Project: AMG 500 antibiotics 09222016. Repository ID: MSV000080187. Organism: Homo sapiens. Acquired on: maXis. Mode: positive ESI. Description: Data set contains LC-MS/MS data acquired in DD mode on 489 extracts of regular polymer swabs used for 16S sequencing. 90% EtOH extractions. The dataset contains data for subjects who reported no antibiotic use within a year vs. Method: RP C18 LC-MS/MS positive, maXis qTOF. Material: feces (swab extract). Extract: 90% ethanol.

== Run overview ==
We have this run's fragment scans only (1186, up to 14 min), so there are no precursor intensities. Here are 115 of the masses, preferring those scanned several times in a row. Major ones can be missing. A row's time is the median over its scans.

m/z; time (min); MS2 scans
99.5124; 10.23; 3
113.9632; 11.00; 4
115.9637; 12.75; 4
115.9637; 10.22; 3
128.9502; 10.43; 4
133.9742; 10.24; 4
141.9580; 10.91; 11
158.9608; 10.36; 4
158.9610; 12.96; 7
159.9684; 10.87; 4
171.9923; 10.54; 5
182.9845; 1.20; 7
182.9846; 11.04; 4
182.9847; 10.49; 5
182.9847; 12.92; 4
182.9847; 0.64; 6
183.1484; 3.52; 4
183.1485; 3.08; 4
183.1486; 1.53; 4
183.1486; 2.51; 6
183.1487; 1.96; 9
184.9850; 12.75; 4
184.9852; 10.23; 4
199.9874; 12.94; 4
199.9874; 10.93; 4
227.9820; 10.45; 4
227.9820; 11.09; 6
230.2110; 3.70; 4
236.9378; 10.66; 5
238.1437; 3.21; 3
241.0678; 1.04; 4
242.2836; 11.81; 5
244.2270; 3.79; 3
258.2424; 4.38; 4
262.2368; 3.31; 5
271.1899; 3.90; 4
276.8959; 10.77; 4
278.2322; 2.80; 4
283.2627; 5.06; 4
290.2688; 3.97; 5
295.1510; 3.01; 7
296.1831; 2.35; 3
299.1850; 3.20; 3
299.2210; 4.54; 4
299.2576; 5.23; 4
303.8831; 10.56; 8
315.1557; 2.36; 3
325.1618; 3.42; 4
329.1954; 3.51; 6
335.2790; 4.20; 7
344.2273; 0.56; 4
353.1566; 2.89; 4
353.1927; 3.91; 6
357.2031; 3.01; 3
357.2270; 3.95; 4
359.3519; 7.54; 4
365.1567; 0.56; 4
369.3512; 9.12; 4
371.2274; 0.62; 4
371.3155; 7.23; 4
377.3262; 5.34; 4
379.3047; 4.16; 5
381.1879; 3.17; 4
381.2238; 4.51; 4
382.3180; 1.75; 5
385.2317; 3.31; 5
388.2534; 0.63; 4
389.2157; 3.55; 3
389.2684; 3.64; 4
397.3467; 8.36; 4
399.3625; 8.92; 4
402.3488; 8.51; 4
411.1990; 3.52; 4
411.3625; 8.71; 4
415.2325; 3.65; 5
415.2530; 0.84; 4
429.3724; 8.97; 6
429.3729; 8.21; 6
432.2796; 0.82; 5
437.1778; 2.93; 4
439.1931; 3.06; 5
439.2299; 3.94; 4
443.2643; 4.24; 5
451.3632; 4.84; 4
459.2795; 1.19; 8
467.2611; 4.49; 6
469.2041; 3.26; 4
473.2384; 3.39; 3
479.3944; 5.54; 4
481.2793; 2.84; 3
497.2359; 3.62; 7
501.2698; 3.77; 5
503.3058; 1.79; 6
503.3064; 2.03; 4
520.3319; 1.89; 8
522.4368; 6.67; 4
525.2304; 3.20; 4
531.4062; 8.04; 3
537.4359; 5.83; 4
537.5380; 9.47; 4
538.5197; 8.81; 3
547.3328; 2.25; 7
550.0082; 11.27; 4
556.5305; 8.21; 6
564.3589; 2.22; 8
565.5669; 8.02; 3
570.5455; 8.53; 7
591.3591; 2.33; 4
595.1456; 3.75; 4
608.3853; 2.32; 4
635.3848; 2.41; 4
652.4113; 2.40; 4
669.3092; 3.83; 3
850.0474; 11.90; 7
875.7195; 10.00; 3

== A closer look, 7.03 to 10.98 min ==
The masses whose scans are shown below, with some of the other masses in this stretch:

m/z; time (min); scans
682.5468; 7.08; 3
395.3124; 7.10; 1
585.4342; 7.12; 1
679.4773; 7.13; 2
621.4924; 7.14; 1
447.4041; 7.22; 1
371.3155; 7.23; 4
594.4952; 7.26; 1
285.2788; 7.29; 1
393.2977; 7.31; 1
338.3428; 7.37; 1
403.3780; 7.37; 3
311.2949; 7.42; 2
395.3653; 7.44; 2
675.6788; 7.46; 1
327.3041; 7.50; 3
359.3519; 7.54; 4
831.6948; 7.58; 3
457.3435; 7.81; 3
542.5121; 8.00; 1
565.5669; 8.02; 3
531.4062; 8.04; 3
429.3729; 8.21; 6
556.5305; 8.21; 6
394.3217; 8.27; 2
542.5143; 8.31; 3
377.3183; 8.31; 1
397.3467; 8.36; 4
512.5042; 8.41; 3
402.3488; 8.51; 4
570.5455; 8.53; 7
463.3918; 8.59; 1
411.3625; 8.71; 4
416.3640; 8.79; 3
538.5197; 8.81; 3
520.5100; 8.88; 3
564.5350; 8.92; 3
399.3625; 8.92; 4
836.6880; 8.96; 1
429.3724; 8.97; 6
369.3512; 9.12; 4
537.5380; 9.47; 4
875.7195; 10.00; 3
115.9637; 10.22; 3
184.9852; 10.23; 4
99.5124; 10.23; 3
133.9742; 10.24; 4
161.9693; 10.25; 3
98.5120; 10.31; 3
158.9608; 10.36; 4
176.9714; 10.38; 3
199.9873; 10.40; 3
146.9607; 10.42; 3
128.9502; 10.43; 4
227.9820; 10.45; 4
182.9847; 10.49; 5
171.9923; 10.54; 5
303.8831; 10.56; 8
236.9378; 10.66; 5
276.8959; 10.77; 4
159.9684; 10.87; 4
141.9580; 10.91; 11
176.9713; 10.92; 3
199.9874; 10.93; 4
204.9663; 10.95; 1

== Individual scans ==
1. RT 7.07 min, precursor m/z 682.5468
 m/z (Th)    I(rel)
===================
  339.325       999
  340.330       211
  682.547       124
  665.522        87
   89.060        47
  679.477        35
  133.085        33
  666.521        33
Ion C36H76NO10+, likely [M+NH4]+ of C36H72O10; structure open.
Assigned peaks: m/z 339.325 C22H43O2+; m/z 665.522 C36H73O10+; m/z 682.547 C36H76NO10+ precursor
Candidates for C36H72O10 [M+NH4]+, with the chance of each: CCCCCCCCCCCCCCCCCCCC(=O)OCCOCCOCCOCCOCCOCCOCCOCCO (in silico), p=0.18; CCCCCCCCC=CCCCCCCCCOCCOCCOCCOCCOCCOCCOCCOCCOCCO, p=0.05; other, p=0.77

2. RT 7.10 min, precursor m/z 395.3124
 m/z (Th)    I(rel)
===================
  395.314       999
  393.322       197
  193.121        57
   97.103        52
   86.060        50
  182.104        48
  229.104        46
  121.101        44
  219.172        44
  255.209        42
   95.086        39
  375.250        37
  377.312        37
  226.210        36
Ion formula probably C22H44NaO4+. A better scan would help confirm this.

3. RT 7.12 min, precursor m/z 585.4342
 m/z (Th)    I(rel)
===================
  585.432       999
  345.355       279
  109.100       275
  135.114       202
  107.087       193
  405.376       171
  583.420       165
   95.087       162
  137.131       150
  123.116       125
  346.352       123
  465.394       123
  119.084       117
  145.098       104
Ion formula probably C31H62NaO8+.

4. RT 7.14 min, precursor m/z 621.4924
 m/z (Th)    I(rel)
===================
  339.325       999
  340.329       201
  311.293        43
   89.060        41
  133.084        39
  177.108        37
Ion C34H69O9+, likely [M+H]+ of C34H68O9; structure open. A better scan would help confirm this.
Assigned peaks: m/z 311.293 C20H39O2+; m/z 339.325 C22H43O2+
Candidates for C34H68O9 [M+H]+, with the chance of each: CCCCCCCCCCCCCCCCCCCC(=O)OCCOCCOCCOCCOCCOCCOCCO (in silico), p=0.15; other, p=0.85

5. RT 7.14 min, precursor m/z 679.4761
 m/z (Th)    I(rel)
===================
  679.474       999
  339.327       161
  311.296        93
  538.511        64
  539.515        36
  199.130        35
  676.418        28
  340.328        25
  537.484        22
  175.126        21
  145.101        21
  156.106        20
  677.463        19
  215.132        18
Fragments with one fitting formula: 145.101 C11H13+. Formula: undetermined. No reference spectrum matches.

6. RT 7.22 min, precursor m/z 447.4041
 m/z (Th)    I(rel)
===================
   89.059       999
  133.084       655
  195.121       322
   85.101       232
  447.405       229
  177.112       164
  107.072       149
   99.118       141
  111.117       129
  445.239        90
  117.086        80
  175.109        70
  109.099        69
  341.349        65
[M+H]+ of C26H54O5; a weak lead is 2-[2-[2-(2-octadecoxyethoxy)ethoxy]ethoxy]ethanol, CCCCCCCCCCCCCCCCCCOCCOCCOCCOCCO or something close to it.
Assigned peaks: m/z 85.101 C6H13+; m/z 99.118 C7H15+; m/z 111.117 C8H15+; m/z 447.405 C26H55O5+ precursor
Candidates for C26H54O5 [M+H]+, with the chance of each: 2-[2-[2-(2-octadecoxyethoxy)ethoxy]ethoxy]ethanol, CCCCCCCCCCCCCCCCCCOCCOCCOCCOCCO, p=0.45; other, p=0.55

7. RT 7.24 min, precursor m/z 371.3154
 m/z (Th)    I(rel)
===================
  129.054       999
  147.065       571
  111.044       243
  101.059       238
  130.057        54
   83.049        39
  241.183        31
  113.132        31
Level 2: Di(2-ethylhexyl) adipate | C22H42O4 | [M+H]+ | CCCCC(CC)COC(=O)CCCCC(=O)OCC(CC)CCCC.
Assigned peaks: m/z 101.059 C5H9O2+; m/z 111.044 C6H7O2+; m/z 129.054 C6H9O3+; m/z 147.065 C6H11O4+

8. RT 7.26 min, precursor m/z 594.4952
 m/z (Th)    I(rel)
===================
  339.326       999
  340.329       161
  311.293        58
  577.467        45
Ion C32H68NO8+, likely [M+NH4]+ of C32H64O8; structure open. Some main peaks are unassigned, so the spectrum may be mixed.

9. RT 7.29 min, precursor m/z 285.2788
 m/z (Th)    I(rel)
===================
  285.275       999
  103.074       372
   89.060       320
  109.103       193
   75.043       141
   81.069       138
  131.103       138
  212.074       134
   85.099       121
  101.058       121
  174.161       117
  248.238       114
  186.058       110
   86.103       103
Fragments with one fitting formula: 89.060 C4H9O2+, 81.069 C6H9+. Formula: undetermined. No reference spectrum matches.

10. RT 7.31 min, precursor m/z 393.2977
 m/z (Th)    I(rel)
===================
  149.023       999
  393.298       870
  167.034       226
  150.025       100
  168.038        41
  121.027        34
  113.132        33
Appears at about the same time as scan 7, and the two masses fit one molecule, C22H42O4, as [M+H]+ there and [M+Na]+ here. So this ion is probably C22H42NaO4+.

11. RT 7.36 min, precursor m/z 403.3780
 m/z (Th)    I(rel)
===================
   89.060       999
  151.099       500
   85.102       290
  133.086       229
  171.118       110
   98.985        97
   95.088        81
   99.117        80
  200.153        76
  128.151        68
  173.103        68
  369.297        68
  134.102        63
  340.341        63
Ion C24H51O4+, likely [M+H]+ of C24H50O4; structure open. A better scan would help confirm this.
Assigned peaks: m/z 85.102 C6H13+; m/z 99.117 C7H15+
Candidates for C24H50O4 [M+H]+, with the chance of each: 2-[2-(2-octadecoxyethoxy)ethoxy]ethanol, CCCCCCCCCCCCCCCCCCOCCOCCOCCO, p=0.31; other, p=0.69

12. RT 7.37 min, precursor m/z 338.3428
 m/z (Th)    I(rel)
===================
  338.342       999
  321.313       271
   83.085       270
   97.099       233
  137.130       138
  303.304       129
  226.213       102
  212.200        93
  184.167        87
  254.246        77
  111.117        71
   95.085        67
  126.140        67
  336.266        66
Likely the lipid FA 22:1 amide (C22H43NO, [M+H]+).

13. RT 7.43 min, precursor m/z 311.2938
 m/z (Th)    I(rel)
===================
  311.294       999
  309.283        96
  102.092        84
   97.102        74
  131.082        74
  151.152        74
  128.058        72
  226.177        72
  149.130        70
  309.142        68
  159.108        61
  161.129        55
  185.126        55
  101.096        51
Composition C20H39O2+; not identified further. A better scan would help confirm this.

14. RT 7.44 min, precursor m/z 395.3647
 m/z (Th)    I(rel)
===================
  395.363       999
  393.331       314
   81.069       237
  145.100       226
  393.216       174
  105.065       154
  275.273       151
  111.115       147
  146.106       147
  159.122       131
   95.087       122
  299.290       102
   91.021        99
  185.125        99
Fragments with one fitting formula: 105.065 C3H9N2O2+. Formula: undetermined. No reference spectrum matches.

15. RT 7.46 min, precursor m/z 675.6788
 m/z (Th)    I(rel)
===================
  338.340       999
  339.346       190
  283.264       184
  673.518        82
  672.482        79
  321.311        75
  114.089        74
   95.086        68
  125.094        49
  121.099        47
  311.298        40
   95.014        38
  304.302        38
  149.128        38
Fragments with one fitting formula: 95.086 C7H11+. Candidate ion formulas, none certain: C44H87N2O2+ 0.23. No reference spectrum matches.

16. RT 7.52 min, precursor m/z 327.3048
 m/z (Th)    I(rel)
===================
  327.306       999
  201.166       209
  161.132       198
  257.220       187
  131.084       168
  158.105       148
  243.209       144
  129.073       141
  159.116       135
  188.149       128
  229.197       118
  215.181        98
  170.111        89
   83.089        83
Ion formula probably C24H39+. A better scan would help confirm this.

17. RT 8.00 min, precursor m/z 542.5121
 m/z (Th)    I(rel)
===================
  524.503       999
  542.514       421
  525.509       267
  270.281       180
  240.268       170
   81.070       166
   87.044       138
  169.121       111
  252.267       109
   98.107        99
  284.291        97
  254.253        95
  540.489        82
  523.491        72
Ion C33H68NO4+, likely [M+H]+ of C33H67NO4; structure open.
Assigned peaks: m/z 81.070 C6H9+; m/z 87.044 C4H7O2+; m/z 169.121 C10H17O2+; m/z 240.268 C16H34N+; m/z 252.267 C17H34N+; m/z 270.281 C17H36NO+; m/z 524.503 C33H66NO3+; m/z 542.514 C33H68NO4+ precursor

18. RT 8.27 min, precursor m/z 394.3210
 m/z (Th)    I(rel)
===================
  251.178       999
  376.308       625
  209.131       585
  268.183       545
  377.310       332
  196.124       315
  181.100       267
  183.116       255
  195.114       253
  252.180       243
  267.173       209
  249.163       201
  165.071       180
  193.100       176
Formula: undetermined. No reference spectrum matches.

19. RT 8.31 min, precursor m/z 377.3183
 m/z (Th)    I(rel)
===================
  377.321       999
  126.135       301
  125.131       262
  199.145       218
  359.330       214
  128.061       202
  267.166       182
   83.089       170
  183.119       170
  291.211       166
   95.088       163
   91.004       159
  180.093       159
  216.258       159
Composition C28H41+; not identified further. A better scan would help confirm this. Some main peaks are unassigned, so the spectrum may be mixed.

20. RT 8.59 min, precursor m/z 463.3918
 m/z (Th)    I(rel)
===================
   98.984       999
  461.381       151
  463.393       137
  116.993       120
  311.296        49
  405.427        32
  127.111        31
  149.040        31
Ion formula probably C26H56O4P+.
Assigned peaks: m/z 98.984 H4O4P+; m/z 463.393 C26H56O4P+ precursor

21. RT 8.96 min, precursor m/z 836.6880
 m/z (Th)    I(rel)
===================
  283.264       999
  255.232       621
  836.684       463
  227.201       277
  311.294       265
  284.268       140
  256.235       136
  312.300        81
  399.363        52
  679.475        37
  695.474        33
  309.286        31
[M+NH4]+ of C46H90O11; a weak lead is CCCCCCCCCCCCCCCCCC(=O)OCCOCCOCCOCCOCCOCCOCCOCCOC(=O)CCCCCCCCCCC or something close to it.
Assigned peaks: m/z 227.201 C14H27O2+; m/z 255.232 C16H31O2+; m/z 283.264 C18H35O2+; m/z 311.294 C20H39O2+; m/z 399.363 C28H47O+; m/z 836.684 C46H94NO11+ precursor

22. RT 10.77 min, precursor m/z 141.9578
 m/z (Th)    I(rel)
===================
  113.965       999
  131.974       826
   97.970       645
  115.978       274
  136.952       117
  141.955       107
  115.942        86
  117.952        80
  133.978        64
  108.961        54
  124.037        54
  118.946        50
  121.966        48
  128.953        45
Likely inorganic or metal-containing ion.

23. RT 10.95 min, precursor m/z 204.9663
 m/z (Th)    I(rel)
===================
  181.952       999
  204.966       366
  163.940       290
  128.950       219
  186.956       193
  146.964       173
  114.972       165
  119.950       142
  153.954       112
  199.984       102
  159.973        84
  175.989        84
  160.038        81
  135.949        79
Likely inorganic or metal-containing ion.

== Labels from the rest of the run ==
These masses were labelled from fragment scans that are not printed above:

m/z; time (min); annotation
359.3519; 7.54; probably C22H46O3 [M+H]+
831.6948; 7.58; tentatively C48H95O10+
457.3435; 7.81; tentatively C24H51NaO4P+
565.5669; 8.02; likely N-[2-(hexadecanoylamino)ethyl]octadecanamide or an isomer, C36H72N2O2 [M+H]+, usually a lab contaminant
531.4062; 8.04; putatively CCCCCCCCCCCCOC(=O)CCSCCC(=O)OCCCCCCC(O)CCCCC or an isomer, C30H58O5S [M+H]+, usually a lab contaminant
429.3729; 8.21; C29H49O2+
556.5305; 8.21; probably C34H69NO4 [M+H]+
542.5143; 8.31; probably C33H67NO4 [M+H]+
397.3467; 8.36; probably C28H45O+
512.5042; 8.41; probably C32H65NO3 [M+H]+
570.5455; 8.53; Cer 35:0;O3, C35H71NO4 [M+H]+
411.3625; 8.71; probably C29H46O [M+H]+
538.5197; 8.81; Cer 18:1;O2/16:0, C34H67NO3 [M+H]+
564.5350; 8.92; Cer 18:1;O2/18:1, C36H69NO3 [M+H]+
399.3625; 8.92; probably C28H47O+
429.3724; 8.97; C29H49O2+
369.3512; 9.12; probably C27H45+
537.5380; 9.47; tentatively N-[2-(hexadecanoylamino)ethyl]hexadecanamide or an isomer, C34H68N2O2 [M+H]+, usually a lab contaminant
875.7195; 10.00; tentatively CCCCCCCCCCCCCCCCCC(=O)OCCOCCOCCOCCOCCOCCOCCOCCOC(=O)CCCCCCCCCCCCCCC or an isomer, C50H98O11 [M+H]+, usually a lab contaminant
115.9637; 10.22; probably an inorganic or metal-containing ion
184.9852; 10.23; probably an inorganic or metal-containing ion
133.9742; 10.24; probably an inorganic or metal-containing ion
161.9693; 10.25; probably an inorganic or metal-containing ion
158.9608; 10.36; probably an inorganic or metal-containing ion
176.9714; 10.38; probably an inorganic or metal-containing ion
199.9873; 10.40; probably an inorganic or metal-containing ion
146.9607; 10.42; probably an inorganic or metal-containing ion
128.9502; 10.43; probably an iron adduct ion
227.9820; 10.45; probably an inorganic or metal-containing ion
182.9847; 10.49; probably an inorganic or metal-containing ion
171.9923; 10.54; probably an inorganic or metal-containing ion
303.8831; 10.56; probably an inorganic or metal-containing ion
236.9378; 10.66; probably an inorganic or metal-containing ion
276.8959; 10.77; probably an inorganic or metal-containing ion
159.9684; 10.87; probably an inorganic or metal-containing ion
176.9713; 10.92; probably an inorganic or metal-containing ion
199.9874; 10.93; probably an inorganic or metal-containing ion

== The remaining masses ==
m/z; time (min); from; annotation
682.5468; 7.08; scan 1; probably C36H72O10 [M+NH4]+
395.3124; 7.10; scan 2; tentatively C22H44NaO4+
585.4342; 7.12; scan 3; tentatively C31H62NaO8+
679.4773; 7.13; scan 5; no label
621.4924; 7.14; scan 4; probably C34H68O9 [M+H]+
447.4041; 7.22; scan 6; tentatively 2-[2-[2-(2-octadecoxyethoxy)ethoxy]ethoxy]ethanol or an isomer, C26H54O5 [M+H]+, usually a lab contaminant
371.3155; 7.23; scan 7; putatively Di(2-ethylhexyl) adipate, C22H42O4 [M+H]+, usually a lab contaminant
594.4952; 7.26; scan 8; probably C32H64O8 [M+NH4]+ (the spectrum may be mixed)
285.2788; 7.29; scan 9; no label
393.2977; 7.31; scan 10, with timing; probably [M+Na]+ of the molecule that gives 371.3155 (putatively Di(2-ethylhexyl) adipate), usually a lab contaminant
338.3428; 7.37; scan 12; likely FA 22:1 amide, C22H43NO [M+H]+, usually a lab contaminant
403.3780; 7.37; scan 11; probably C24H50O4 [M+H]+
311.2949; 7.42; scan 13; probably C20H39O2+
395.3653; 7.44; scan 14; no label
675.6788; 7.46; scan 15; no label
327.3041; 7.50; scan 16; tentatively C24H39+
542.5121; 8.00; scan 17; probably C33H67NO4 [M+H]+
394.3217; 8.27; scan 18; no label
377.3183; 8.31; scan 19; probably C28H41+ (the spectrum may be mixed)
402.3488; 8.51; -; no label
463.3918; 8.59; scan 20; tentatively C26H56O4P+
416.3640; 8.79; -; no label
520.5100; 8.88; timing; probably [M+H-H2O]+ of the molecule that gives 538.5197 (Cer 18:1;O2/16:0)
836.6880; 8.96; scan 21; tentatively CCCCCCCCCCCCCCCCCC(=O)OCCOCCOCCOCCOCCOCCOCCOCCOC(=O)CCCCCCCCCCC or an isomer, C46H90O11 [M+NH4]+, usually a lab contaminant
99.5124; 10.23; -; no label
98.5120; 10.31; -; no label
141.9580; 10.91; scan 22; probably an inorganic or metal-containing ion
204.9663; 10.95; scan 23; probably an inorganic or metal-containing ion

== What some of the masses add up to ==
- At 7.23 min, 2 masses probably come from one molecule, putatively Di(2-ethylhexyl) adipate (C22H42O4), usually a lab contaminant: 371.3155 [M+H]+ and 393.2977 [M+Na]+.
- At 8.81 min, 2 masses probably come from one molecule, Cer 18:1;O2/16:0 (C34H67NO3): 538.5197 [M+H]+ and 520.5100 [M+H-H2O]+.